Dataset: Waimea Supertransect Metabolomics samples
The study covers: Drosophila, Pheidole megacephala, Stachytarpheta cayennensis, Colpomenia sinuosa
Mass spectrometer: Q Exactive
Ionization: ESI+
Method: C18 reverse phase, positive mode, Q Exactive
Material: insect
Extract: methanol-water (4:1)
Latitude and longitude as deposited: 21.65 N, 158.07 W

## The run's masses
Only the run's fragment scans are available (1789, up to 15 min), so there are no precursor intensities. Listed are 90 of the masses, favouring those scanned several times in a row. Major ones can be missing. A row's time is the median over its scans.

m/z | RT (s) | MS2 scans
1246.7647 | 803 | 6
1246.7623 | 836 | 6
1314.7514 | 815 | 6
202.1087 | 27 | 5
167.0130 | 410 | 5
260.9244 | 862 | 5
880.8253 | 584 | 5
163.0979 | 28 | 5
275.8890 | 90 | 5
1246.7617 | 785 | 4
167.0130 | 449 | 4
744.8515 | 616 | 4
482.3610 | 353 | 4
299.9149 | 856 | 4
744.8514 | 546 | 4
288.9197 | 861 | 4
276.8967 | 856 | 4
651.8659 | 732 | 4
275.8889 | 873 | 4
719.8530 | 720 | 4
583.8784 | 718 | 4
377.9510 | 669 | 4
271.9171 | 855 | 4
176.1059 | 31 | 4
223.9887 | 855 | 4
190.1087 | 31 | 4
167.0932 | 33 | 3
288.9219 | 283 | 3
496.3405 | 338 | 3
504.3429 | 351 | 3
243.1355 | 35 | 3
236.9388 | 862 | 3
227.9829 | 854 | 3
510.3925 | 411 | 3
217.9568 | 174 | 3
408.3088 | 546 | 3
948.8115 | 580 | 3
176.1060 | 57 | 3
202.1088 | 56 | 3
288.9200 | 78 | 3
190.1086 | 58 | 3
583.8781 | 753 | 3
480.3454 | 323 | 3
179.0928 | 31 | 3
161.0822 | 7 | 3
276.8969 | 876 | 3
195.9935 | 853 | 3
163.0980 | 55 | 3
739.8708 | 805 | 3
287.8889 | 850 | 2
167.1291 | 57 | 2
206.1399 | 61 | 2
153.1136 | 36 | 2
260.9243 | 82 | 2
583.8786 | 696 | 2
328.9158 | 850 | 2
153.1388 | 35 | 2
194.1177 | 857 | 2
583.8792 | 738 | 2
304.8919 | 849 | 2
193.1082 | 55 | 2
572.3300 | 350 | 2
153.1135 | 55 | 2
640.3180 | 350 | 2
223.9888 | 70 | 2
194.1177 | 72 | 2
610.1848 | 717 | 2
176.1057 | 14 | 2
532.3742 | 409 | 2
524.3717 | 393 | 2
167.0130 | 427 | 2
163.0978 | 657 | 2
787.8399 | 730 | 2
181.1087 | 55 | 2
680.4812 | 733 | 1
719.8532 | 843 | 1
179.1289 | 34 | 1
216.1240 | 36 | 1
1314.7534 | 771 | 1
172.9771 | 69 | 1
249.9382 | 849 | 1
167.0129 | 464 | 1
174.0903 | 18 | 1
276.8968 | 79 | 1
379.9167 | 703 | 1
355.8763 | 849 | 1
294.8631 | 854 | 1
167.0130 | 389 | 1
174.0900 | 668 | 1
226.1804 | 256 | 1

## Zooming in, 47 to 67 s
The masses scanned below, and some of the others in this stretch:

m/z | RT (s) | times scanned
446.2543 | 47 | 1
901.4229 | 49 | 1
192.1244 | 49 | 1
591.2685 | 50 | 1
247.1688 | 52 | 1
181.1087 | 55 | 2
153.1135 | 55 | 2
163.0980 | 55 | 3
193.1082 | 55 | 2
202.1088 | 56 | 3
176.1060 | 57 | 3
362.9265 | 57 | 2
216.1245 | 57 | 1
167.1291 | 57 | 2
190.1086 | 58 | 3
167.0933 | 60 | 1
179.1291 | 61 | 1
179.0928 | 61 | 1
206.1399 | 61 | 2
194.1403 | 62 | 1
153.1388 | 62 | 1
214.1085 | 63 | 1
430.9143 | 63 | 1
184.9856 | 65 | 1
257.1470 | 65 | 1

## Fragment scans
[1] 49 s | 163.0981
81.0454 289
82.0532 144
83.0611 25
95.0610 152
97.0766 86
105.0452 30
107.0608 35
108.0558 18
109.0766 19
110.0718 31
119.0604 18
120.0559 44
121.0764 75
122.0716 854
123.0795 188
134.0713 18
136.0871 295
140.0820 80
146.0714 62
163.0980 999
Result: The ion is C8H11N4+.
Peak formulas, by exact mass: 81.0454 C4H5N2+ loss of C4H6N2; 95.0610 C5H7N2+ loss of C3H4N2; 97.0766 C5H9N2+ loss of C3H2N2; 107.0608 C6H7N2+ loss of C2H4N2; 120.0559 C6H6N3+ loss of C2H5N; 121.0764 C7H9N2+ loss of CH2N2; 122.0716 C6H8N3+ loss of C2H3N; 123.0795 C6H9N3+•; 136.0871 C7H10N3+ loss of HCN; 146.0714 C8H8N3+ loss of NH3; 163.0980 C8H11N4+ (precursor)

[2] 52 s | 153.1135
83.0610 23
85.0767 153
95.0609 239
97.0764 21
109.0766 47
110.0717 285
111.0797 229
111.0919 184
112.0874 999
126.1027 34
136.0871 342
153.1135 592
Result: The ion is C7H13N4+.
Peak formulas, by exact mass: 85.0767 C4H9N2+ loss of C3H4N2; 95.0609 C5H7N2+ loss of C2H6N2; 109.0766 C6H9N2+ loss of CH4N2; 110.0717 C5H8N3+ loss of C2H5N; 111.0919 C6H11N2+ loss of CH2N2; 112.0874 C5H10N3+ loss of C2H3N; 136.0871 C7H10N3+ loss of NH3; 153.1135 C7H13N4+ (precursor)

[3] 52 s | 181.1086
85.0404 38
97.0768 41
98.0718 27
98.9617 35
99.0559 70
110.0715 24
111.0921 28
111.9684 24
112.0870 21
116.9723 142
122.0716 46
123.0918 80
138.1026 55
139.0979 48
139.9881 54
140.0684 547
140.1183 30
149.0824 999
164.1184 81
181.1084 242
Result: Ion C8H13N4O+, likely [M+H]+ of C8H12N4O; structure open.
Peak formulas, by exact mass: 97.0768 C5H9N2+ loss of C3H4N2O; 99.0559 C4H7N2O+ loss of C4H6N2; 122.0716 C6H8N3+ loss of C2H5NO; 123.0918 C7H11N2+ loss of CH2N2O; 138.1026 C7H12N3+ loss of HNCO; 139.0979 C6H11N4+ loss of C2H2O; 149.0824 C7H9N4+ loss of CH4O; 181.1084 C8H13N4O+ (precursor)

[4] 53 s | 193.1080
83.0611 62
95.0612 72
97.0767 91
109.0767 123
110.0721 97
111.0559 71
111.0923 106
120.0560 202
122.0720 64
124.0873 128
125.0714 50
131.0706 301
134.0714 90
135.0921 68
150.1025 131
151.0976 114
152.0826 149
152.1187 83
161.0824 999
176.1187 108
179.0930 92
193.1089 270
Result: The ion is C9H13N4O+.
Peak formulas, by exact mass: 83.0611 C4H7N2+; 95.0612 C5H7N2+ loss of C4H6N2O; 97.0767 C5H9N2+ loss of C4H4N2O; 109.0767 C6H9N2+ loss of C3H4N2O; 110.0721 C5H8N3+ loss of C4H5NO; 111.0559 C5H7N2O+ loss of C4H6N2; 111.0923 C6H11N2+ loss of C3H2N2O; 120.0560 C6H6N3+ loss of C3H7NO; 122.0720 C6H8N3+ loss of C3H5NO; 124.0873 C6H10N3+ loss of C3H3NO; 125.0714 C6H9N2O+ loss of C3H4N2; 134.0714 C7H8N3+ loss of C2H5NO; 135.0921 C8H11N2+ loss of CH2N2O; 150.1025 C8H12N3+ loss of HNCO; 151.0976 C7H11N4+ loss of C2H2O; 152.0826 C7H10N3O+ loss of C2H3N; 161.0824 C8H9N4+ loss of CH4O; 179.0930 C8H11N4O+ loss of CH2; 193.1089 C9H13N4O+ (precursor)

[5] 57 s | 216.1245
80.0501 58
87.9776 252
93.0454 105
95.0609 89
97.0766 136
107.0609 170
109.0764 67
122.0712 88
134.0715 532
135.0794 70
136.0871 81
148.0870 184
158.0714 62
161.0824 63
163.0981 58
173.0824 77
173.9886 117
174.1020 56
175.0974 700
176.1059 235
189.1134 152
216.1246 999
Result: The ion is C11H14N5+.
Peak formulas, by exact mass: 80.0501 C5H6N+; 93.0454 C5H5N2+; 95.0609 C5H7N2+; 97.0766 C5H9N2+; 107.0609 C6H7N2+; 109.0764 C6H9N2+; 122.0712 C6H8N3+ loss of C5H6N2; 134.0715 C7H8N3+ loss of C4H6N2; 135.0794 C7H9N3+•; 136.0871 C7H10N3+ loss of C4H4N2; 148.0870 C8H10N3+ loss of C3H4N2; 158.0714 C9H8N3+ loss of C2H6N2; 161.0824 C8H9N4+ loss of C3H5N; 163.0981 C8H11N4+ loss of C3H3N; 173.0824 C9H9N4+ loss of C2H5N; 176.1059 C9H12N4+•; 216.1246 C11H14N5+ (precursor)

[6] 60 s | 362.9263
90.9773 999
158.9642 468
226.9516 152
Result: Likely salt cluster ion.

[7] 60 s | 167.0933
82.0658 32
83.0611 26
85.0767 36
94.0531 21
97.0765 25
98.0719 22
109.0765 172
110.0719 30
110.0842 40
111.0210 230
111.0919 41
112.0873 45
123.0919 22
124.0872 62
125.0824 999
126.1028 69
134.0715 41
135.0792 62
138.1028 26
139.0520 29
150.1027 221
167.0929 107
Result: Ion C7H11N4O+, likely [M+H]+ of C7H10N4O; structure open. Likely class: Organonitrogen compounds.
Chance of each structure for C7H10N4O [M+H]+: CC(=O)Nc1nc(C)nc(C)n1 (in silico), p=0.06; CC(=O)Nc1nnc(C)c(C)n1 (in silico), p=0.05; N-[6-(methylamino)pyrimidin-4-yl]acetamide, CNc1cc(NC(C)=O)ncn1, p=0.04; none of these, p=0.85
Peak formulas, by exact mass: 109.0765 C6H9N2+ loss of CH2N2O; 111.0919 C6H11N2+ loss of CN2O; 112.0873 C5H10N3+ loss of C2HNO; 124.0872 C6H10N3+ loss of HNCO; 125.0824 C5H9N4+ loss of C2H2O; 167.0929 C7H11N4O+ (precursor)

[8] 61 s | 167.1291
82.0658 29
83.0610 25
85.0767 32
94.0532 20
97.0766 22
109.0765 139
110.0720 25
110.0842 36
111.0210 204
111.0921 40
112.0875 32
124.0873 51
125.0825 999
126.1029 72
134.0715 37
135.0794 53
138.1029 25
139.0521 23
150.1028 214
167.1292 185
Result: Ion C8H15N4+, likely [M+H]+ of C8H14N4; structure open.
Peak formulas, by exact mass: 109.0765 C6H9N2+ loss of C2H6N2; 124.0873 C6H10N3+ loss of C2H5N; 125.0825 C5H9N4+ loss of C3H6; 126.1029 C6H12N3+ loss of C2H3N; 150.1028 C8H12N3+ loss of NH3; 167.1292 C8H15N4+ (precursor)

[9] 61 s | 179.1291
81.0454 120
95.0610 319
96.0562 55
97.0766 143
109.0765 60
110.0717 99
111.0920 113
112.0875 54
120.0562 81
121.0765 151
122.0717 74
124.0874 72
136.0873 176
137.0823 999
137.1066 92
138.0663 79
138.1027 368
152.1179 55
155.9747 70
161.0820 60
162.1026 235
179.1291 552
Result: The ion is C9H15N4+.
Peak formulas, by exact mass: 81.0454 C4H5N2+ loss of C5H10N2; 95.0610 C5H7N2+ loss of C4H8N2; 96.0562 C4H6N3+ loss of C5H9N; 97.0766 C5H9N2+ loss of C4H6N2; 109.0765 C6H9N2+ loss of C3H6N2; 110.0717 C5H8N3+ loss of C4H7N; 111.0920 C6H11N2+ loss of C3H4N2; 112.0875 C5H10N3+ loss of C4H5N; 120.0562 C6H6N3+ loss of C3H9N; 121.0765 C7H9N2+ loss of C2H6N2; 122.0717 C6H8N3+ loss of C3H7N; 124.0874 C6H10N3+ loss of C3H5N; 136.0873 C7H10N3+ loss of C2H5N; 137.0823 C6H9N4+ loss of C3H6; 138.1027 C7H12N3+ loss of C2H3N; 162.1026 C9H12N3+ loss of NH3; 179.1291 C9H15N4+ (precursor)

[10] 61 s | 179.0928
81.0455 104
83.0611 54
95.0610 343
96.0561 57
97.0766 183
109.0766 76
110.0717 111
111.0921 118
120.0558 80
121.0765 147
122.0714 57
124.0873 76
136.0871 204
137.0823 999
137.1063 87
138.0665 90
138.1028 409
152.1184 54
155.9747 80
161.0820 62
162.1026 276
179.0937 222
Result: Ion C8H11N4O+, likely [M+H]+ of C8H10N4O; structure open.
Peak formulas, by exact mass: 81.0455 C4H5N2+ loss of C4H6N2O; 83.0611 C4H7N2+ loss of C4H4N2O; 95.0610 C5H7N2+ loss of C3H4N2O; 96.0561 C4H6N3+ loss of C4H5NO; 97.0766 C5H9N2+ loss of C3H2N2O; 109.0766 C6H9N2+ loss of C2H2N2O; 110.0717 C5H8N3+ loss of C3H3NO; 111.0921 C6H11N2+ loss of C2N2O; 120.0558 C6H6N3+ loss of C2H5NO; 121.0765 C7H9N2+ loss of CH2N2O; 122.0714 C6H8N3+ loss of C2H3NO; 124.0873 C6H10N3+ loss of C2HNO; 136.0871 C7H10N3+ loss of HNCO; 137.0823 C6H9N4+ loss of C2H2O; 138.0665 C6H8N3O+ loss of C2H3N; 161.0820 C8H9N4+ loss of H2O; 179.0937 C8H11N4O+ (precursor)

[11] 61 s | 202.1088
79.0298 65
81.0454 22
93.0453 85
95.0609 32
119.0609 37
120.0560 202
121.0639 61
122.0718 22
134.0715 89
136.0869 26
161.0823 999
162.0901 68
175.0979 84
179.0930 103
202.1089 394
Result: The ion is C10H12N5+.
Peak formulas, by exact mass: 79.0298 C4H3N2+; 93.0453 C5H5N2+; 120.0560 C6H6N3+ loss of C4H6N2; 134.0715 C7H8N3+ loss of C3H4N2; 161.0823 C8H9N4+ loss of C2H3N; 175.0979 C9H11N4+ loss of HCN; 202.1089 C10H12N5+ (precursor)

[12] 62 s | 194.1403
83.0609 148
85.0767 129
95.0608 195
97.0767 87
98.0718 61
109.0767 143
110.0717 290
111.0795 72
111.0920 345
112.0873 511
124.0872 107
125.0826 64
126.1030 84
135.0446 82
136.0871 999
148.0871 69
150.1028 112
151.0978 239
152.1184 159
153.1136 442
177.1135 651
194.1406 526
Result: The ion is C9H16N5+.
Peak formulas, by exact mass: 83.0609 C4H7N2+; 85.0767 C4H9N2+; 95.0608 C5H7N2+ loss of C4H9N3; 97.0767 C5H9N2+ loss of C4H7N3; 98.0718 C4H8N3+ loss of C5H8N2; 109.0767 C6H9N2+ loss of C3H7N3; 110.0717 C5H8N3+ loss of C4H8N2; 111.0920 C6H11N2+ loss of C3H5N3; 112.0873 C5H10N3+ loss of C4H6N2; 124.0872 C6H10N3+ loss of C3H6N2; 125.0826 C5H9N4+ loss of C4H7N; 126.1030 C6H12N3+ loss of C3H4N2; 136.0871 C7H10N3+ loss of C2H6N2; 148.0871 C8H10N3+ loss of CH6N2; 150.1028 C8H12N3+ loss of CH4N2; 151.0978 C7H11N4+ loss of C2H5N; 152.1184 C8H14N3+ loss of CH2N2; 153.1136 C7H13N4+ loss of C2H3N; 194.1406 C9H16N5+ (precursor)

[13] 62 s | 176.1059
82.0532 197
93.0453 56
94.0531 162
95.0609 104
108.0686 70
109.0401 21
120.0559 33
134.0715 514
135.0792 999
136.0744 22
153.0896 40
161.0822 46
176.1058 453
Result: Formula: undetermined. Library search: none.

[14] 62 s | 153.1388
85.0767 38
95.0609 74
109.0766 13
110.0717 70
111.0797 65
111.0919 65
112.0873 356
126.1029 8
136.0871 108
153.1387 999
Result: Ion formula probably C9H17N2+. This spectrum alone may not be enough to confirm it.

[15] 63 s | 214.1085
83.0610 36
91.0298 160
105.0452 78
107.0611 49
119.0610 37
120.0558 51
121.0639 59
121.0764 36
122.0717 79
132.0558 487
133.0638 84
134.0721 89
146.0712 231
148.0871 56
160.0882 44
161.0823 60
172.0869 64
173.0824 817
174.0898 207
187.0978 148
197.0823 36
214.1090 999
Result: The ion is C11H12N5+.
Peak formulas, by exact mass: 83.0610 C4H7N2+; 91.0298 C5H3N2+; 105.0452 C6H5N2+; 107.0611 C6H7N2+; 119.0610 C7H7N2+ loss of C4H5N3; 120.0558 C6H6N3+ loss of C5H6N2; 121.0764 C7H9N2+ loss of C4H3N3; 122.0717 C6H8N3+ loss of C5H4N2; 132.0558 C7H6N3+ loss of C4H6N2; 133.0638 C7H7N3+•; 134.0721 C7H8N3+ loss of C4H4N2; 146.0712 C8H8N3+ loss of C3H4N2; 148.0871 C8H10N3+ loss of C3H2N2; 160.0882 C9H10N3+ loss of C2H2N2; 161.0823 C8H9N4+ loss of C3H3N; 172.0869 C10H10N3+ loss of CH2N2; 173.0824 C9H9N4+ loss of C2H3N; 187.0978 C10H11N4+ loss of HCN; 197.0823 C11H9N4+ loss of NH3; 214.1090 C11H12N5+ (precursor)

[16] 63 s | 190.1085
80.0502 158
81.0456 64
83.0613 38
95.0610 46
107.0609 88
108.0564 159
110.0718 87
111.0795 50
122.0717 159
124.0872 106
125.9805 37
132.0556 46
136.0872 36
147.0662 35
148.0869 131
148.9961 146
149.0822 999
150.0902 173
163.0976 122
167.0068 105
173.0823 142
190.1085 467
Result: The ion is C9H12N5+.
Peak formulas, by exact mass: 80.0502 C5H6N+; 81.0456 C4H5N2+; 95.0610 C5H7N2+ loss of C4H5N3; 107.0609 C6H7N2+ loss of C3H5N3; 108.0564 C5H6N3+ loss of C4H6N2; 110.0718 C5H8N3+ loss of C4H4N2; 122.0717 C6H8N3+ loss of C3H4N2; 124.0872 C6H10N3+ loss of C3H2N2; 132.0556 C7H6N3+ loss of C2H6N2; 148.0869 C8H10N3+ loss of CH2N2; 149.0822 C7H9N4+ loss of C2H3N; 150.0902 C7H10N4+•; 173.0823 C9H9N4+ loss of NH3; 190.1085 C9H12N5+ (precursor)

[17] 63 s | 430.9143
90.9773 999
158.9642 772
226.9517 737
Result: Likely salt cluster ion.

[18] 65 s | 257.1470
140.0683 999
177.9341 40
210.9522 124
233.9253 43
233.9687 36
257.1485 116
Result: The ion is C10H22N2NaO4+. Another ion of the same compound would help confirm this.
Peak formulas, by exact mass: 140.0683 C5H11NNaO2+; 257.1485 C10H22N2NaO4+ (precursor)

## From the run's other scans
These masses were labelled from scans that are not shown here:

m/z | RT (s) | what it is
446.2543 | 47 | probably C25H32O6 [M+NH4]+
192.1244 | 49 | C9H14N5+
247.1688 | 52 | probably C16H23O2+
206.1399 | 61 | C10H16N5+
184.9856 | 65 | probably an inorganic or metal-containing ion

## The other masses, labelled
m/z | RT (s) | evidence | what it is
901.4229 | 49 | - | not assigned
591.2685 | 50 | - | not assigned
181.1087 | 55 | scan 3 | probably C8H12N4O [M+H]+
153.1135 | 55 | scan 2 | C7H13N4+
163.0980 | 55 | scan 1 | C8H11N4+
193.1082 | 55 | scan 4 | C9H13N4O+
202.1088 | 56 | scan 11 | C10H12N5+
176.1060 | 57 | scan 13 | not assigned
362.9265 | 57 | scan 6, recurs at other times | probably a salt cluster ion (perhaps background, or a peak's tail)
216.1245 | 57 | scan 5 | C11H14N5+
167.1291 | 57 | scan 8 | probably C8H14N4 [M+H]+
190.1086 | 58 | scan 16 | C9H12N5+
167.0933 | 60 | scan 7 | probably C7H10N4O [M+H]+
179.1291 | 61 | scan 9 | C9H15N4+
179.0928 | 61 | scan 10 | probably C8H10N4O [M+H]+
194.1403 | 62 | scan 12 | C9H16N5+
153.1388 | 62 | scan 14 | tentatively C9H17N2+
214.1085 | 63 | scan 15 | C11H12N5+
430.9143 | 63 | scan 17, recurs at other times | probably a salt cluster ion (perhaps background, or a peak's tail)
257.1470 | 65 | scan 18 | probably C10H22N2NaO4+